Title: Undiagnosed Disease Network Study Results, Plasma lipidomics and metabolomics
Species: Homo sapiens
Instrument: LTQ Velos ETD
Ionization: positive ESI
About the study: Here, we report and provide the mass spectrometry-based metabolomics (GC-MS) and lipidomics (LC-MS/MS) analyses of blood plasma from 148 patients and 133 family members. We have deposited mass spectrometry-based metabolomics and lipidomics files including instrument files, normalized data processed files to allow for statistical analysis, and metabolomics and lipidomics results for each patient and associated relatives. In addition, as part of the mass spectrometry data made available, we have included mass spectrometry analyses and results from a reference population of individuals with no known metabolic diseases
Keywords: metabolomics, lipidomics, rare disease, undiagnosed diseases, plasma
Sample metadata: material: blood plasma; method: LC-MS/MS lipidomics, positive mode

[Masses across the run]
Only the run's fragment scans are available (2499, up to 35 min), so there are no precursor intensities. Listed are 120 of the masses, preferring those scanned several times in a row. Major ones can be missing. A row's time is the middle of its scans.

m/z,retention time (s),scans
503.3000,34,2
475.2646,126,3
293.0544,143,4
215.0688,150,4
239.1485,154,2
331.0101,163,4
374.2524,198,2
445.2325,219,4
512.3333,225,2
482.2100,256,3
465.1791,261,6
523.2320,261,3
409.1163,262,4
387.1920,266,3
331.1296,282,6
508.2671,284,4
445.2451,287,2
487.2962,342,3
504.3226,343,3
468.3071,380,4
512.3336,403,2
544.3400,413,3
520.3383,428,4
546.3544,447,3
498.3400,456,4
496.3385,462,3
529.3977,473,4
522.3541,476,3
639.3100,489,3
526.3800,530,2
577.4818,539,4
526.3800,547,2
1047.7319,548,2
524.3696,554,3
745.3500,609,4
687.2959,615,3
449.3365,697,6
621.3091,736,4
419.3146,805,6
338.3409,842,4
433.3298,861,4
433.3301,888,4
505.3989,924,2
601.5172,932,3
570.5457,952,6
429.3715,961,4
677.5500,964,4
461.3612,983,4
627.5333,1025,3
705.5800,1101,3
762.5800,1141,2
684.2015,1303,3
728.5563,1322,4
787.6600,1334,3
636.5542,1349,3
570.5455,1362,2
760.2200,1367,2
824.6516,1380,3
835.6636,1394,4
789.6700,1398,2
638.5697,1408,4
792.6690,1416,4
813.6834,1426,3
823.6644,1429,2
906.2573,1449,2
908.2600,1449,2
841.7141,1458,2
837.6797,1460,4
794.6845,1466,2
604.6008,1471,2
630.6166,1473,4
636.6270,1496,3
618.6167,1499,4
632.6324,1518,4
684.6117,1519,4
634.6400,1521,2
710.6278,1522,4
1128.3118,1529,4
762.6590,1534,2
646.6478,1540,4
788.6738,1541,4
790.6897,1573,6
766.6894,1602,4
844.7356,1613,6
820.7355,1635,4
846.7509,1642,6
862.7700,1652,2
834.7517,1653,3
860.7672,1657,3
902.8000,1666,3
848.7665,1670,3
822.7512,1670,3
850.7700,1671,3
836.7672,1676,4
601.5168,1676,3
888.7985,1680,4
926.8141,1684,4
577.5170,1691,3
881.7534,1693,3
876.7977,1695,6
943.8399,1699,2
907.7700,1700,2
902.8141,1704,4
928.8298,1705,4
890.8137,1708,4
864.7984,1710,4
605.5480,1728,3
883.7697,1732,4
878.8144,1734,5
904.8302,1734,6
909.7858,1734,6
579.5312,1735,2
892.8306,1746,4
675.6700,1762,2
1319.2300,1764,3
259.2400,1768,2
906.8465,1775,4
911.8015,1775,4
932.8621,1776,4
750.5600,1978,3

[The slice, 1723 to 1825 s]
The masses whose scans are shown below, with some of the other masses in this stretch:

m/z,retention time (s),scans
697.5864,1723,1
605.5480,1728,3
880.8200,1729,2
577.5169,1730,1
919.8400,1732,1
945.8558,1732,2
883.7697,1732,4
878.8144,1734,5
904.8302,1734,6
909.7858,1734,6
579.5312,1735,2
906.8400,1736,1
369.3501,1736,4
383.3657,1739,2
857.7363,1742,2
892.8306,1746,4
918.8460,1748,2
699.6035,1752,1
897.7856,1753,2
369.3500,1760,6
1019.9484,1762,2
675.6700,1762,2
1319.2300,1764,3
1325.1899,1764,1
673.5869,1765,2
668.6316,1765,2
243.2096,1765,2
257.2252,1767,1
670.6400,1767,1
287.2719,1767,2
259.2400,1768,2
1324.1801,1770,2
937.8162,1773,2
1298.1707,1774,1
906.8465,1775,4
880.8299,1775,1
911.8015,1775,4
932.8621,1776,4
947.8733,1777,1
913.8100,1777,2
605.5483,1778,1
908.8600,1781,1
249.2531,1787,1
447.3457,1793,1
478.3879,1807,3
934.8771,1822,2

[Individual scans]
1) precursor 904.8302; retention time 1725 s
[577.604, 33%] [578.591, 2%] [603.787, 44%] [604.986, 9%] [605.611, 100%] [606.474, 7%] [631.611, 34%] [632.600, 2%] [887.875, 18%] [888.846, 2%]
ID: Best ion formula, uncertain: C57H110NO6+. A better scan would help confirm this.

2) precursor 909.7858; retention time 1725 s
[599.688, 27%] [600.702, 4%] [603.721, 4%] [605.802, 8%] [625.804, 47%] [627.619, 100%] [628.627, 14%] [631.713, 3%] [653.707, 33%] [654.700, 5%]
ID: Ion formula C57H106NaO6+; adduct and structure open. A better scan would help confirm this.

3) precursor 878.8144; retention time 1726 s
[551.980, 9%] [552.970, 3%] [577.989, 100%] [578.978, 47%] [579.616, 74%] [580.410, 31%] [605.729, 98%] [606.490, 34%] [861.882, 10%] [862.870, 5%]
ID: Best ion formula, uncertain: C55H108NO6+. Some main peaks are unassigned, so the spectrum may be mixed.

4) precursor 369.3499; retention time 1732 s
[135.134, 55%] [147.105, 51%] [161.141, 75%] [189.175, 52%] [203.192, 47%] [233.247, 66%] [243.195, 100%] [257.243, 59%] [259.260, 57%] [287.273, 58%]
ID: Best ion formula, uncertain: C27H45+. A better scan would help confirm this. Some main peaks are unassigned, so the spectrum may be mixed.

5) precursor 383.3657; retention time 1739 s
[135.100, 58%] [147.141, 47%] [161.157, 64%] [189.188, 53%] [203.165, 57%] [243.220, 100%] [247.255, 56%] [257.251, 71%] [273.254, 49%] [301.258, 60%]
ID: Ion formula C28H47+; adduct and structure open. A better scan would help confirm this. Some main peaks are unassigned, so the spectrum may be mixed.

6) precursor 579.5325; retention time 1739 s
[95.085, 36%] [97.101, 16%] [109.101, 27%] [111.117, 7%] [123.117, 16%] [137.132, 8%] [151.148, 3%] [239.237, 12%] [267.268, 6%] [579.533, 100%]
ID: Best ion formula, uncertain: C37H71O4+.
Peaks: 95.085: C7H11+; 97.101: C7H13+; 109.101: C8H13+; 111.117: C8H15+; 123.117: C9H15+; 137.132: C10H17+; 151.148: C11H19+; 239.237: C16H31O+; 267.268: C18H35O+; 579.533: precursor

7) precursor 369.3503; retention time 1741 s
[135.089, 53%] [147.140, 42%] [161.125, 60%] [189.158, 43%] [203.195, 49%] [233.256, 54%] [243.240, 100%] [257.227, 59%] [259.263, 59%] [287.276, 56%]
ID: Best ion formula, uncertain: C27H45+. A better scan would help confirm this. Some main peaks are unassigned, so the spectrum may be mixed.

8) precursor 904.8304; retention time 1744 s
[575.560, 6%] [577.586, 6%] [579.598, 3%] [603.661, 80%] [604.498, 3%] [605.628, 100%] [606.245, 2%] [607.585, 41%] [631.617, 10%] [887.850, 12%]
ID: Ion formula C57H110NO6+; adduct and structure open. A better scan would help confirm this.

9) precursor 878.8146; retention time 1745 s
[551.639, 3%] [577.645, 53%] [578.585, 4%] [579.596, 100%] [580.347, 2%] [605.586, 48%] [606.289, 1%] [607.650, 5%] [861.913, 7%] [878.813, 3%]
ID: Ion formula C55H108NO6+; adduct and structure open. (p = 0.95). Likely class: Glycerolipids. A better scan would help confirm this.
Peaks: 578.585: C38H76NO2+; 605.586: C40H77O3+; 878.813: precursor

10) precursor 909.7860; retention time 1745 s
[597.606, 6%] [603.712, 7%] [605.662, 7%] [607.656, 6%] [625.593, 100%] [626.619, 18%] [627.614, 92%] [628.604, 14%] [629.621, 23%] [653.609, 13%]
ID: Best ion formula, uncertain: C59H105O6+.
Peaks: 625.593: C43H77O2+; 653.609: C41H81O5+

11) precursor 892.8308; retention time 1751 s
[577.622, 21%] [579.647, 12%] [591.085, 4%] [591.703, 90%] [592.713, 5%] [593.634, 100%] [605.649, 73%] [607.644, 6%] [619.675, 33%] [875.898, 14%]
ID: Ion formula C56H110NO6+; adduct and structure open. A better scan would help confirm this.

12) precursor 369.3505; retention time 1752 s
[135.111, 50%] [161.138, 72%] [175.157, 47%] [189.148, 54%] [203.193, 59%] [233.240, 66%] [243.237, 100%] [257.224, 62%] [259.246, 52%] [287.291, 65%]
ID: Best ion formula, uncertain: C27H45+. A better scan would help confirm this. Some main peaks are unassigned, so the spectrum may be mixed.

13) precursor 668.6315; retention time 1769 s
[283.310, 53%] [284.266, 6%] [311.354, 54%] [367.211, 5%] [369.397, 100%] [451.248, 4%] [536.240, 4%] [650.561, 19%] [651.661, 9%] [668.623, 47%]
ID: Best ion formula, uncertain: C45H82NO2+. A better scan would help confirm this. (p = 0.70)

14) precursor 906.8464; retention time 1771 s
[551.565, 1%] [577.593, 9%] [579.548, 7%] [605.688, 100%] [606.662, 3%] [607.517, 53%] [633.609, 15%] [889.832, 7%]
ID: Best ion formula, uncertain: C57H112NO6+. A better scan would help confirm this.

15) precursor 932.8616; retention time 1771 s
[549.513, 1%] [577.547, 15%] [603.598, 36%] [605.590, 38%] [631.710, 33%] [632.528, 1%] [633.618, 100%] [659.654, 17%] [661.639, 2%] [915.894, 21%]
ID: Best ion formula, uncertain: C59H114NO6+.
Peaks: 631.710: C45H91+; 633.618: C42H81O3+

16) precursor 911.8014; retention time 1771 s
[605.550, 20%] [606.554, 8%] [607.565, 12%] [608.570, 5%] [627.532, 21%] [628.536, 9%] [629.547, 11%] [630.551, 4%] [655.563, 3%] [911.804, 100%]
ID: Likely formula C57H108O6 ([M+Na]+, ion C57H108NaO6+). (p = 0.87). Likely class: Glycerolipids.
Peaks: 605.550: C39H73O4+; 627.532: C39H72NaO4+; 655.563: C41H76NaO4+; 911.804: precursor

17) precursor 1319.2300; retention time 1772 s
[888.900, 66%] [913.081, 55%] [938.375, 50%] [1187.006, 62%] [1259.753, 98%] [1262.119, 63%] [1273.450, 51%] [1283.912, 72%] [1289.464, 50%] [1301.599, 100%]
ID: Best ion formula, uncertain: C90H160NO4+. Another ion of the same compound would help confirm this.

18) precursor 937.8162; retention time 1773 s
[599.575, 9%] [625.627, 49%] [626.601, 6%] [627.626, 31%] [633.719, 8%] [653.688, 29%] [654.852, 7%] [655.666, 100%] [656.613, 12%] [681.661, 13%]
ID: Ion formula C59H110NaO6+; adduct and structure open. A better scan would help confirm this.

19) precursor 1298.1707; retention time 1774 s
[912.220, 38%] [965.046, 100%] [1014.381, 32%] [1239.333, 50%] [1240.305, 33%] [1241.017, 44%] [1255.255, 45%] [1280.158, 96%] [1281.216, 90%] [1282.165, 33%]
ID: Best ion formula, uncertain: C90H153O4+. Another ion of the same compound would help confirm this.

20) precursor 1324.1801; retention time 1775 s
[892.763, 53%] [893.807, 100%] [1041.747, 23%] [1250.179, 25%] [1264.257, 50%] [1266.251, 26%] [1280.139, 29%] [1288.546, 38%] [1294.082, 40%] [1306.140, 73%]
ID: Best ion formula, uncertain: C90H156NaO4+. Another ion of the same compound would help confirm this.

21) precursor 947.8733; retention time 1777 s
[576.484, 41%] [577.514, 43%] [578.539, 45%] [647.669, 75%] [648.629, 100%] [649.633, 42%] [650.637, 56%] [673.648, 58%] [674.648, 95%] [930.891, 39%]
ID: Best ion formula, uncertain: C59H115N2O6+. A better scan would help confirm this. (p = 0.74).
Peaks: 576.484: C35H64N2O4+•; 577.514: C32H69N2O6+; 647.669: C44H87O2+; 648.629: C42H82NO3+; 673.648: C45H85O3+

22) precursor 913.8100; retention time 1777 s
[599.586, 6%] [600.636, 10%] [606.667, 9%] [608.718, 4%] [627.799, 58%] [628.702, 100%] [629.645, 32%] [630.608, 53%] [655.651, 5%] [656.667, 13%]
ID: Best ion formula, uncertain: C57H108NaO6+. What was isolated is the M+2 isotope of that ion.

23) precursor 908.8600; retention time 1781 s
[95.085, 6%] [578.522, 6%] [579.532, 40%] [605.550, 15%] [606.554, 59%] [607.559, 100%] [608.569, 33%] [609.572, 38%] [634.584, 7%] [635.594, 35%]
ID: Ion formula C57H114NO6+; adduct and structure open. A better scan would help confirm this.

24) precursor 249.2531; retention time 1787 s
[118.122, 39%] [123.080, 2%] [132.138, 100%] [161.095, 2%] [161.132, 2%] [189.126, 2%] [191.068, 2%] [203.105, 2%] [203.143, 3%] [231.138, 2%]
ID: By mass alone: 132.138 C7H18NO+, 118.122 C6H16NO+.

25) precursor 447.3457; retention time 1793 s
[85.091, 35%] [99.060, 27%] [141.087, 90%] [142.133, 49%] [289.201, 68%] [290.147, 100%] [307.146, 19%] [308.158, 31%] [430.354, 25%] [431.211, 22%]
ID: Best ion formula, uncertain: C28H47O4+. Some main peaks are unassigned, so the spectrum may be mixed.

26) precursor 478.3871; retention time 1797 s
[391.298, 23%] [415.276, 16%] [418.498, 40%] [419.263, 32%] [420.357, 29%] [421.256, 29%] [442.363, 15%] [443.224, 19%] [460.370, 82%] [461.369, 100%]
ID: Best ion formula, uncertain: C29H52NO4+. A better scan would help confirm this.

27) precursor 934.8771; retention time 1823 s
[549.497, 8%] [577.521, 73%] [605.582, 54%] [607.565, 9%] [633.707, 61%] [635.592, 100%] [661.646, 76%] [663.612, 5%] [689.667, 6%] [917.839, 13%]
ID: Ion formula C59H116NO6+; adduct and structure open.

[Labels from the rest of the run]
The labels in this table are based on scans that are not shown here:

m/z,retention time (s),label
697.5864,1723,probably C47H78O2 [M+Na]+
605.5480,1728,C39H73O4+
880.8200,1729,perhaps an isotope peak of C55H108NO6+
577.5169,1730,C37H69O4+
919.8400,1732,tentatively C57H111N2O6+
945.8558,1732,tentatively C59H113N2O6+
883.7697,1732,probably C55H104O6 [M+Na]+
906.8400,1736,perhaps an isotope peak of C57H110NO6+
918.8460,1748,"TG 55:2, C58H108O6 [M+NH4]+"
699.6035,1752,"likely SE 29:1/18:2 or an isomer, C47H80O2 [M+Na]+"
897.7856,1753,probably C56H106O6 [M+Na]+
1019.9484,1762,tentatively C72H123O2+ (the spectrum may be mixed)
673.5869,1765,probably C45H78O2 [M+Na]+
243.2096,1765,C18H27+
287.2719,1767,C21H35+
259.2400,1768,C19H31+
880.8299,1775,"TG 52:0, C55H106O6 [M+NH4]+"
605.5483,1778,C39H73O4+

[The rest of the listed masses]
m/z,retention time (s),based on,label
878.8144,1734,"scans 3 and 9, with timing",probably [M+NH4]+ of the molecule that gives 883.7697 (C55H104O6)
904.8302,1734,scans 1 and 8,tentatively C57H110NO6+
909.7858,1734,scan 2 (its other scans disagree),probably C57H106NaO6+
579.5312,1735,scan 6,tentatively C37H71O4+
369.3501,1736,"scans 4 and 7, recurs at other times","tentatively C27H45+ (the spectrum may be mixed) (perhaps background, or a peak's tail)"
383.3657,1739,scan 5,probably C28H47+ (the spectrum may be mixed)
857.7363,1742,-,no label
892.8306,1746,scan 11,probably C56H110NO6+
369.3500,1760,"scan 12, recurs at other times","tentatively C27H45+ (the spectrum may be mixed) (perhaps background, or a peak's tail)"
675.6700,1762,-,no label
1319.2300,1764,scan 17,tentatively C90H160NO4+
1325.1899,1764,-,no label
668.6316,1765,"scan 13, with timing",probably [M+NH4]+ of the molecule that gives 673.5869 (C45H78O2)
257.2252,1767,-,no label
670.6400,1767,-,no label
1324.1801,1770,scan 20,tentatively C90H156NaO4+
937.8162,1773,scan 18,probably C59H110NaO6+
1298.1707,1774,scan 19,tentatively C90H153O4+
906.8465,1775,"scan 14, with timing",probably [M+NH4]+ of the molecule that gives 911.8015 (C57H108O6)
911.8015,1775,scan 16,probably C57H108O6 [M+Na]+
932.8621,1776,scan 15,tentatively C59H114NO6+
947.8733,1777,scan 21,tentatively C59H115N2O6+
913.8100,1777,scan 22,perhaps an isotope peak of C57H108NaO6+
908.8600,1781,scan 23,probably C57H114NO6+
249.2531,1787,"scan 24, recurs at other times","no label (perhaps background, or a peak's tail)"
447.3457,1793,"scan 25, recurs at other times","tentatively C28H47O4+ (the spectrum may be mixed) (perhaps background, or a peak's tail)"
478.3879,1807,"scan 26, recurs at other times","tentatively C29H52NO4+ (perhaps background, or a peak's tail)"
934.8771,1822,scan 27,probably C59H116NO6+

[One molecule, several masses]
- At 1732 s, 2 masses probably come from one molecule, C55H104O6: 883.7697 [M+Na]+ and 878.8144 [M+NH4]+.
- At 1765 s, 2 masses probably come from one molecule, C45H78O2: 673.5869 [M+Na]+ and 668.6316 [M+NH4]+.
- At 1775 s, 2 masses probably come from one molecule, C57H108O6: 911.8015 [M+Na]+ and 906.8465 [M+NH4]+.